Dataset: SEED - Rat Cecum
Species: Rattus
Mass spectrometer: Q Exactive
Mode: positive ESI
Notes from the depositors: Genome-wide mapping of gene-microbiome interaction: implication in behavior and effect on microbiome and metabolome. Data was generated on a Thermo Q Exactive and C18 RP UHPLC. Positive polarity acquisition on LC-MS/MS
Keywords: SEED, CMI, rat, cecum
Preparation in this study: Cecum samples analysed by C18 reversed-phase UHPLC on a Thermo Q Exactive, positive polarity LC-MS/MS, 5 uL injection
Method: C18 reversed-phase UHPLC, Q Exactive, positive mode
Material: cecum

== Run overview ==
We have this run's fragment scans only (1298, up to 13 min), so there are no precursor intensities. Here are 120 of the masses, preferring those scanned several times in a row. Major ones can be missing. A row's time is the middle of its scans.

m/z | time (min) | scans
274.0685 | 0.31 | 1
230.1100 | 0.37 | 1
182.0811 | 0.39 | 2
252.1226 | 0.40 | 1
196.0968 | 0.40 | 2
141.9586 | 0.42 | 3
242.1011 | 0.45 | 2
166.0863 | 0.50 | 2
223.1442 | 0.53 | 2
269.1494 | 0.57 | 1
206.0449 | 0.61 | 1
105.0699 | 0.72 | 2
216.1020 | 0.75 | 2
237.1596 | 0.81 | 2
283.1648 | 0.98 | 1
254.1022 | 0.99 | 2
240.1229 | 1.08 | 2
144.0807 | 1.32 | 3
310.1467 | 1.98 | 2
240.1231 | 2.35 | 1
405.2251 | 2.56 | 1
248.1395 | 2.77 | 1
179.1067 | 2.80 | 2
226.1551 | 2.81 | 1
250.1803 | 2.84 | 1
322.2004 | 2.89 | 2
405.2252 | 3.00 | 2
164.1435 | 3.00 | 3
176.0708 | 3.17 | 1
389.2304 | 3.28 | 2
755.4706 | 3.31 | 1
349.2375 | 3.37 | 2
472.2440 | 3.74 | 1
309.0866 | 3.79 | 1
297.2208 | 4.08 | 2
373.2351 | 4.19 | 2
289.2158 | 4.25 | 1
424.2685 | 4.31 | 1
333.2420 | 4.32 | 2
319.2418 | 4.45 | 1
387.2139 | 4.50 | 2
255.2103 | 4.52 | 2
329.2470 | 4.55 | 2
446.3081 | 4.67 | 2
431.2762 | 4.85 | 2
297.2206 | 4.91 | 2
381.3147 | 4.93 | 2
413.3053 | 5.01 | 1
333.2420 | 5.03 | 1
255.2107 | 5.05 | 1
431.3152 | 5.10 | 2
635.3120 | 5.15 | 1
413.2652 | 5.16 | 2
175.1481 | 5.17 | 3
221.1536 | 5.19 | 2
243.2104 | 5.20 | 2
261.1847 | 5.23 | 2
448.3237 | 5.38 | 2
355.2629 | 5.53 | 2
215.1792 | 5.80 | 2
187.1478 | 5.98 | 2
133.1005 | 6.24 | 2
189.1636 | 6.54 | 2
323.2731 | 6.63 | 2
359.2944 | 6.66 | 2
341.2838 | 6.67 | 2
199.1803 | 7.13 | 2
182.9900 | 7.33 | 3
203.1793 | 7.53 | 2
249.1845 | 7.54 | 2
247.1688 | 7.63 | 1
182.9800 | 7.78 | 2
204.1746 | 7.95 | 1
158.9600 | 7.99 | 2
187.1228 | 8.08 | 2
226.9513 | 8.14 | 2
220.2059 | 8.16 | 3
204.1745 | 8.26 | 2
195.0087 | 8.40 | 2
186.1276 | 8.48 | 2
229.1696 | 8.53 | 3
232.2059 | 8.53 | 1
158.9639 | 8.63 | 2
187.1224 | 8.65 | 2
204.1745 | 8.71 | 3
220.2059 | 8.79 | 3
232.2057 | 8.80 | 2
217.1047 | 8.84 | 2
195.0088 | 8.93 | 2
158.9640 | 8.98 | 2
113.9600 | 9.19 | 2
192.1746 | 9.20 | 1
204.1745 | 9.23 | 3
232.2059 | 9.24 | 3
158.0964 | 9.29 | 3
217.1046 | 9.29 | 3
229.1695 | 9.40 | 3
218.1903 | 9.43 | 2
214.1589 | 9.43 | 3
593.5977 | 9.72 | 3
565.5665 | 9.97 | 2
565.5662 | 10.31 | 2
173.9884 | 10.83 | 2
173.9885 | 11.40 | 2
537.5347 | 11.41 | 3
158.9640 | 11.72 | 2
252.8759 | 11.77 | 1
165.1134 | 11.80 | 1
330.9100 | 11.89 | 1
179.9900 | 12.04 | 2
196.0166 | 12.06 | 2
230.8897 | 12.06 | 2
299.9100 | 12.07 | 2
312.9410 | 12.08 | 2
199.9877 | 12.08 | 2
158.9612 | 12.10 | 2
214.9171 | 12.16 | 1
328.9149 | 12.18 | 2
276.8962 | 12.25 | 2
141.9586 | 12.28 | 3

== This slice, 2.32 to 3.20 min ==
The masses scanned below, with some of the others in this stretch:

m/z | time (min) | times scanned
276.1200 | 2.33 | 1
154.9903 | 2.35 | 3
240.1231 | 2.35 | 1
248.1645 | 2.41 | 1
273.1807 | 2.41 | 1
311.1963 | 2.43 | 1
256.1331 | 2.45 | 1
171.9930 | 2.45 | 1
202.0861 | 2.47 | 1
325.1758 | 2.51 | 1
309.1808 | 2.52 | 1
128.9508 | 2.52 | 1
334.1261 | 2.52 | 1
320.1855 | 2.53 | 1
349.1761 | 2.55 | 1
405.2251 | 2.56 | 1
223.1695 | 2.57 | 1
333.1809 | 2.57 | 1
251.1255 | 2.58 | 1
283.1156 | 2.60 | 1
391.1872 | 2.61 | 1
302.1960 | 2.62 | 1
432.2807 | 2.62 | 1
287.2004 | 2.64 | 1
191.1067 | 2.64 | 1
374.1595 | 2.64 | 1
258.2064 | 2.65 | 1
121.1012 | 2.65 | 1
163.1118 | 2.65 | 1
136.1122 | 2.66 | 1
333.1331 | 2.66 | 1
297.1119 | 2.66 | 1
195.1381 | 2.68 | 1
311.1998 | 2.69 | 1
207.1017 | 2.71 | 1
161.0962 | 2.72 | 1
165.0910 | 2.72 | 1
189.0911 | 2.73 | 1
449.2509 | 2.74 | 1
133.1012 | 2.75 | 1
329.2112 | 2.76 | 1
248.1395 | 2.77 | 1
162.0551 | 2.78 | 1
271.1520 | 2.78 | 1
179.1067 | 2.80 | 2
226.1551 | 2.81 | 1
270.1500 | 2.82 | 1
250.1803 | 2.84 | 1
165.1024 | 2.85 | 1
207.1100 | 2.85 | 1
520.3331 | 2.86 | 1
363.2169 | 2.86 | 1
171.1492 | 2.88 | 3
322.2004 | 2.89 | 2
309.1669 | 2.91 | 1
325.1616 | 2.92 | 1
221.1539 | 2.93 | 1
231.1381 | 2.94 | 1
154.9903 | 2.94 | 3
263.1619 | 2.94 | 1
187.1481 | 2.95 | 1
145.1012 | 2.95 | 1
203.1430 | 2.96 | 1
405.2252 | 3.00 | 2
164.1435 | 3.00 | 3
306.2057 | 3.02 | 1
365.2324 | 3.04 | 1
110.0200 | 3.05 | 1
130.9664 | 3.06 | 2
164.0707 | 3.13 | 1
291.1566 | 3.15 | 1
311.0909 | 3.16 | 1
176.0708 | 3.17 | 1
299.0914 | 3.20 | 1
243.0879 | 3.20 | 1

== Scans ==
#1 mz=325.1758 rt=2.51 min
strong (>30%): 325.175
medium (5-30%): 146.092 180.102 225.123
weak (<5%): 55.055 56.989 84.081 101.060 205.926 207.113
Best ion formula, uncertain: C16H25N2O5+. This scan alone may not settle the call. Confidence 0.78.

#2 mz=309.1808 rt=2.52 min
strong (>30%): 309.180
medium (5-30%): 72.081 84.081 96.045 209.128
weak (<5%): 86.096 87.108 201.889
C16H25N2O4+; most likely C16H24N2O4 as [M+H]+. No structure assigned. This scan alone may not settle the call. Confidence 0.77.

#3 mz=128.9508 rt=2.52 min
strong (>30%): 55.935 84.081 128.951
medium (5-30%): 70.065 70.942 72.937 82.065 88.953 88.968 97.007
Likely inorganic or metal-containing ion. Confidence 0.80.

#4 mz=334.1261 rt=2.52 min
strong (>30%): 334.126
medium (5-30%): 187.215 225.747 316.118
Best ion formula, uncertain: C15H21NNaO6+. This scan alone may not settle the call.

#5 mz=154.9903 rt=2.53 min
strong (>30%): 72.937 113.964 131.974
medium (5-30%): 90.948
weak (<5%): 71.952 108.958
Likely inorganic or metal-containing ion. Confidence 0.80.

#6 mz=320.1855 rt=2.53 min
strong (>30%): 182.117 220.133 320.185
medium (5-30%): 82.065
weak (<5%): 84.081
C18H26NO4+; most likely C18H25NO4 as [M+H]+. No structure assigned. Confidence 0.86.

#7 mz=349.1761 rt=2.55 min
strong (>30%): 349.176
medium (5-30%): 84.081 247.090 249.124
Best ion formula, uncertain: C18H25N2O5+. Confidence 0.59.
Candidates for C18H24N2O5 [M+H]+, with the chance of each: CC(C)(C)OC(=O)N1CCCCC1C(=O)Nc1ccc(C(=O)O)cc1: 0.35; not listed: 0.65

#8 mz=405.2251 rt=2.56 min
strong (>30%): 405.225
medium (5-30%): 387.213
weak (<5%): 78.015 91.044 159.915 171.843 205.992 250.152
Best ion formula, uncertain: C21H34NaO6+. This scan alone may not settle the call. Confidence 0.89.
Candidates for C21H34O6 [M+Na]+, with the chance of each: Stemphyloxin I, CCC(CO)C1C(C)(O)C(=O)C2CC(C)(O)CC(C)C2C1(C)C(=O)C=CO: 0.28; Bicycloalternarene B, CC(=CCCC(C)(O)C1CC2=C(CCC(O)C2=O)O1)CCC(O)C(C)(C)O: 0.03; Bicycloalternarene A, CC(C)=CCCC(C)(O)C(O)CCC(C)(O)C1CC2=C(CCC(O)C2=O)O1: 0.03; not listed: 0.66

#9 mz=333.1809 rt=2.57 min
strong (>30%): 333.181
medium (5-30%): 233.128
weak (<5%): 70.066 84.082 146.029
C18H25N2O4+; most likely C18H24N2O4 as [M+H]+. No structure assigned. This scan alone may not settle the call. Confidence 0.80.

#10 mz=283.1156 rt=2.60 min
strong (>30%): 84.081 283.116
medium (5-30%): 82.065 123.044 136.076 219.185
Low-mass fragments fit 136.076 C8H10NO+, 84.081 C5H10N+, 82.065 C5H8N+. Commonly read as 136.076 (tyrosine immonium), 84.081 (lysine or pipecolate immonium), though other structures fit.

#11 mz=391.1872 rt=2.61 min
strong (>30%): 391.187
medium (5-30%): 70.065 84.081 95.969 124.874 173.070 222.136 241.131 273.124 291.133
Low-mass fragments fit 84.081 C5H10N+, 70.065 C4H8N+. Commonly read as 84.081 (lysine or pipecolate immonium), 70.065 (proline immonium), though other structures fit.

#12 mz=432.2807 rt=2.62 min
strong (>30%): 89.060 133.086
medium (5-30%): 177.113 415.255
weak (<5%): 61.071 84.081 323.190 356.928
Precursor loses NH3 to 415.255. Likely Nonaethylene glycol, OCCOCCOCCOCCOCCOCCOCCOCCOCCO (C18H38O10, [M+NH4]+). Confidence 0.87.
Candidates for C18H38O10 [M+NH4]+, with the chance of each: Nonaethylene glycol, OCCOCCOCCOCCOCCOCCOCCOCCOCCO: 0.87; not listed: 0.13

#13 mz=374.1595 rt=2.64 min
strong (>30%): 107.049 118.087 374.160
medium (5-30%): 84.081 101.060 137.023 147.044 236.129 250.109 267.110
Best ion formula, uncertain: C20H24NO6+. Confidence 0.68.
Candidates for C20H23NO6 [M+H]+, with the chance of each: O=C(O)CCCCNC(Cc1ccc(O)cc1)C(=O)c1ccc(O)cc1O (in silico): 0.12; not listed: 0.88

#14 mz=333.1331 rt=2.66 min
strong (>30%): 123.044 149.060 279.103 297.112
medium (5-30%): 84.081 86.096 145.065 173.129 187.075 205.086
Precursor loses 2 H2O to 297.112, C6H10O4 to 187.075. Low-mass fragments fit 123.044 C7H7O2+, 86.096 C5H12N+, 84.081 C5H10N+. Formula candidates: C10H27N2O6P2+, score 0.13.

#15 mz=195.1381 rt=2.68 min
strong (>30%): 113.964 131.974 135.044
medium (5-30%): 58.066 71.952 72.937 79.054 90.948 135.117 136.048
Precursor loses C2H4O2 to 135.117. C12H19O2+; most likely C12H18O2 as [M+H]+. No structure assigned. Some main peaks are unassigned, so the spectrum may be mixed.

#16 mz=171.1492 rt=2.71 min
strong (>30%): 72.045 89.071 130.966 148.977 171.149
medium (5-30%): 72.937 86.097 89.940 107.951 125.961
Best ion formula, uncertain: C9H19N2O+.

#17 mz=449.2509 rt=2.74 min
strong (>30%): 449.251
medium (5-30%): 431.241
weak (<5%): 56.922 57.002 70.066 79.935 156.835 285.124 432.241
Precursor loses H2O to 431.241. Best ion formula, uncertain: C23H38NaO7+. This scan alone may not settle the call. Confidence 0.88.

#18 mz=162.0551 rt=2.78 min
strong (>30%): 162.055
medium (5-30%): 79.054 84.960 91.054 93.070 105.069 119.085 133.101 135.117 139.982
Best ion formula, uncertain: C9H8NO2+. This scan alone may not settle the call.

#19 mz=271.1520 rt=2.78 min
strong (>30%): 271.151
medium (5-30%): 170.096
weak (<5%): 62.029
C17H20NO2+; most likely C17H20NO2 as [M]+. No structure assigned. What was isolated is the M+1 isotope of that ion. Confidence 0.72.

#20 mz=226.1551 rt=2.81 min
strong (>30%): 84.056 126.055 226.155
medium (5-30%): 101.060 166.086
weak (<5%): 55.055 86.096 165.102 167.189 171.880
C11H20N3O2+; most likely C11H19N3O2 as [M+H]+. No structure assigned. This scan alone may not settle the call. Confidence 0.77.

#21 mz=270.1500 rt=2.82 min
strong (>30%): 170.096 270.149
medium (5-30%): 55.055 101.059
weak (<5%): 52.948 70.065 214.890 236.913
C17H20NO2+; most likely C17H20NO2 as [M]+. No structure assigned. Confidence 0.78.
Candidates for C17H20NO2 [M]+, with the chance of each: O=C(O)CCCC[n+]1ccc(Cc2ccccc2)cc1 (in silico): 0.09; O=C(O)CCCC[n+]1cccc(Cc2ccccc2)c1 (in silico): 0.08; not listed: 0.83

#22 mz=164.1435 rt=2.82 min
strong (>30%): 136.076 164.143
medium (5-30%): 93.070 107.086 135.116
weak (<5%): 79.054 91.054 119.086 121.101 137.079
The ion is C11H18N+. This scan alone may not settle the call.

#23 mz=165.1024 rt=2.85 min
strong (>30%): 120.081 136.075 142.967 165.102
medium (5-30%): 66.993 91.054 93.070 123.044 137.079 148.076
Precursor loses CH3NO to 120.081. Best ion formula, uncertain: C9H13N2O+.

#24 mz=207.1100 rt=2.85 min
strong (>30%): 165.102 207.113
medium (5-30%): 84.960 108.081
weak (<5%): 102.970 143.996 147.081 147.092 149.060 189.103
C11H15N2O2+; most likely C11H14N2O2 as [M+H]+. No structure assigned. Confidence 0.84.

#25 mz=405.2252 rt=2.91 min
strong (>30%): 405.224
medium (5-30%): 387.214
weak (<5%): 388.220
Precursor loses H2O to 387.214. C21H34NaO6+; most likely C21H34O6 as [M+Na]+. No structure assigned. Confidence 0.98.
Candidates for C21H34O6 [M+Na]+, with the chance of each: Sarcostin, CC(O)C1(O)CCC2(O)C3(O)CC=C4CC(O)CCC4(C)C3CC(O)C12C: 0.16; CC(O)C1(O)CCC2(O)C3CC=C4CC(O)CCC4(C)C3C(O)C2(O)C1C: 0.03; not listed: 0.81

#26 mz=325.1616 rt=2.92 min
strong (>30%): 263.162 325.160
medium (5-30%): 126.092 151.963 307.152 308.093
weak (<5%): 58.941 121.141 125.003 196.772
Precursor loses H2O to 307.152. The ion is C15H26NaO6+. This scan alone may not settle the call. Confidence 0.94.

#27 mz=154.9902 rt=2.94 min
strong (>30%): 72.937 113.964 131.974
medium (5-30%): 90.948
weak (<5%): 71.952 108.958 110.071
Likely inorganic or metal-containing ion. Confidence 0.80.

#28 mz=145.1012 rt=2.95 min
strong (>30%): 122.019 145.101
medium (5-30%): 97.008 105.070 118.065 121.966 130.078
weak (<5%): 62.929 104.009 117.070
Best ion formula, uncertain: C11H13+. May be an in-source fragment. Some main peaks are unassigned, so the spectrum may be mixed.

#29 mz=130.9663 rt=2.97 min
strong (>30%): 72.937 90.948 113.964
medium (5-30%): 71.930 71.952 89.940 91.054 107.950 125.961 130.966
Likely inorganic or metal-containing ion. Confidence 0.80.

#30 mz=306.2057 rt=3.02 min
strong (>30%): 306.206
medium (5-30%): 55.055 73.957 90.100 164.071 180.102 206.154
C18H28NO3+; most likely C18H27NO3 as [M+H]+. No structure assigned. Confidence 0.77.

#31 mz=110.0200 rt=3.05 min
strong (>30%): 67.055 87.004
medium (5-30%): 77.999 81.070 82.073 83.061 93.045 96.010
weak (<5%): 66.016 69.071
Likely inorganic or metal-containing ion. This scan alone may not settle the call. Confidence 0.90.

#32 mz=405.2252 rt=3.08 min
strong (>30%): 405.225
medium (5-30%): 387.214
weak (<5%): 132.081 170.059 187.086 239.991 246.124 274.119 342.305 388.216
Precursor loses H2O to 387.214. C21H34NaO6+; most likely C21H34O6 as [M+Na]+. No structure assigned. This scan alone may not settle the call. Confidence 0.91.
Candidates for C21H34O6 [M+Na]+, with the chance of each: Sarcostin, CC(O)C1(O)CCC2(O)C3(O)CC=C4CC(O)CCC4(C)C3CC(O)C12C: 0.14; CC(O)C1(O)CCC2(O)C3CC=C4CC(O)CCC4(C)C3C(O)C2(O)C1C: 0.03; not listed: 0.83

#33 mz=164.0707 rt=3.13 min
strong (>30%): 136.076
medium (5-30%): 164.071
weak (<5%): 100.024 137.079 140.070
Precursor loses CO to 136.076. The ion is C9H10NO2+. This scan alone may not settle the call. Confidence 0.95.
Candidates for C9H11NO3 [M+H-H2O]+, with the chance of each: Tyrosine, NC(Cc1ccc(O)cc1)C(=O)O: 0.25; not listed: 0.75

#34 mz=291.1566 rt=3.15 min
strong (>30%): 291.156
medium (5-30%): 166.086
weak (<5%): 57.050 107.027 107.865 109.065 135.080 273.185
Best ion formula, uncertain: C15H24NaO4+. This scan alone may not settle the call.

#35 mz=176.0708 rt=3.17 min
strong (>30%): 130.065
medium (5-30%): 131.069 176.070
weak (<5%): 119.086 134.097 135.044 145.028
Precursor loses CH2O2 to 130.065. Likely Indole-3-acetic acid, O=C(O)Cc1c[nH]c2ccccc12 (C10H9NO2, [M+H]+). Confidence 0.76. Class: Indoles and derivatives.
Candidates for C10H9NO2 [M+H]+, with the chance of each: Indole-3-acetic acid, O=C(O)Cc1c[nH]c2ccccc12: 0.76; not listed: 0.24

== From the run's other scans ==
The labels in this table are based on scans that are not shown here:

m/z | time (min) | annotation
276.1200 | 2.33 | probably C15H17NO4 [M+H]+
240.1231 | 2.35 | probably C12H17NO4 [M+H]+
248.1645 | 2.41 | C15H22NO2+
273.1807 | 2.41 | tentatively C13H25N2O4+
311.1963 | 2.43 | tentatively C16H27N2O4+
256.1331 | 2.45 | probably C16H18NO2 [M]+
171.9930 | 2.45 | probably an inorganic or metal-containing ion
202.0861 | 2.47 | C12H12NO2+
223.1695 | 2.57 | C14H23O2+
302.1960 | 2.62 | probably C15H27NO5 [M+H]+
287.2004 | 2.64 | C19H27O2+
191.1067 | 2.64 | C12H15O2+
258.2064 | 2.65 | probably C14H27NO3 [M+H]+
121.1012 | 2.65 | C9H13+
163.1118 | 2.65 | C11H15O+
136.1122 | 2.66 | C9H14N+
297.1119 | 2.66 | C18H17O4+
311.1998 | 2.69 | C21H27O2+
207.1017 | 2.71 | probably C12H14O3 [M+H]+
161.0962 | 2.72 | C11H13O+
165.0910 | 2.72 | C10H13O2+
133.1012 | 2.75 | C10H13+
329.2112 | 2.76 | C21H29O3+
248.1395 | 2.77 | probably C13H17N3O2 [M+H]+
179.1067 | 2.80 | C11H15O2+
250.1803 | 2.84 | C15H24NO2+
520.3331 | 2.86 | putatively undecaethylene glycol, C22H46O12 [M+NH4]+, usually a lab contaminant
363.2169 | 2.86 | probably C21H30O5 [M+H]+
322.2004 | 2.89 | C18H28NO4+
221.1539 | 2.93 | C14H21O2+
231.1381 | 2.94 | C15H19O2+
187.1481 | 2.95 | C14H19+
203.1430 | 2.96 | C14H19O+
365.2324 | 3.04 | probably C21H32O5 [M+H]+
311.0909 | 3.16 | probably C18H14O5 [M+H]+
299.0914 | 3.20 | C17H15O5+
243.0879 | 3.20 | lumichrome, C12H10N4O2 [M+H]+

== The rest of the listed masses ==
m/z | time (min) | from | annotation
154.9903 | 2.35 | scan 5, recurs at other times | probably an inorganic or metal-containing ion (perhaps background, or a peak's tail)
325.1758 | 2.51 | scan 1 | tentatively C16H25N2O5+
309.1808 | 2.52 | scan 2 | probably C16H24N2O4 [M+H]+
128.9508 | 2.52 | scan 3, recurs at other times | probably an inorganic or metal-containing ion (perhaps background, or a peak's tail)
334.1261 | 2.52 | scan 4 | tentatively C15H21NNaO6+
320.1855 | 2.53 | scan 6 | probably C18H25NO4 [M+H]+
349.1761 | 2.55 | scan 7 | tentatively C18H25N2O5+
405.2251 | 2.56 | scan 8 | tentatively C21H34NaO6+
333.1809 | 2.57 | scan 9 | probably C18H24N2O4 [M+H]+
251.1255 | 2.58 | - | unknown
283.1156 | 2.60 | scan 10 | unknown
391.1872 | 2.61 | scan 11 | unknown
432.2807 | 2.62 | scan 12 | likely Nonaethylene glycol, C18H38O10 [M+NH4]+, usually a lab contaminant
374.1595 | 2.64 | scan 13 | tentatively C20H24NO6+
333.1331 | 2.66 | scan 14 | unknown
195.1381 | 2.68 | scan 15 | probably C12H18O2 [M+H]+ (the spectrum may be mixed)
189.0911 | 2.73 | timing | probably [M+H-H2O]+ of the molecule that gives 207.1017 (C12H14O3)
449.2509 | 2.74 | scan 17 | tentatively C23H38NaO7+
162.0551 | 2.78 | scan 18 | tentatively C9H8NO2+
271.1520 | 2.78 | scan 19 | perhaps an isotope peak of C17H20NO2+
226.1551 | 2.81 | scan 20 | probably C11H19N3O2 [M+H]+
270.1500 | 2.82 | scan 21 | probably C17H20NO2 [M]+
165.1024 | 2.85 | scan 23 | tentatively C9H13N2O+
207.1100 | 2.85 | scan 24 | probably C11H14N2O2 [M+H]+
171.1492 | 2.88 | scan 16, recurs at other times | tentatively C9H19N2O+ (perhaps background, or a peak's tail)
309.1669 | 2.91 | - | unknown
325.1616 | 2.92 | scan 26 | probably C15H26NaO6+
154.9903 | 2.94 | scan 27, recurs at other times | probably an inorganic or metal-containing ion (perhaps background, or a peak's tail)
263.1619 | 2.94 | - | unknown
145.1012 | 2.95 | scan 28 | tentatively C11H13+ (the spectrum may be mixed)
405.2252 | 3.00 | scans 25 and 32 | probably C21H34O6 [M+Na]+
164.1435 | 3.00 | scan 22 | probably C11H18N+
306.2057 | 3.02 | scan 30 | probably C18H27NO3 [M+H]+
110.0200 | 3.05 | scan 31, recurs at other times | probably an inorganic or metal-containing ion (perhaps background, or a peak's tail)
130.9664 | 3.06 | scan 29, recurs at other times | probably an inorganic or metal-containing ion (perhaps background, or a peak's tail)
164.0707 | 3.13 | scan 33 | probably C9H10NO2+
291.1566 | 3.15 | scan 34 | tentatively C15H24NaO4+
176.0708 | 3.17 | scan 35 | likely Indole-3-acetic acid, C10H9NO2 [M+H]+

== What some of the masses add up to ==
- At 2.71 min, 2 masses probably come from one molecule, C12H14O3: 207.1017 [M+H]+ and 189.0911 [M+H-H2O]+.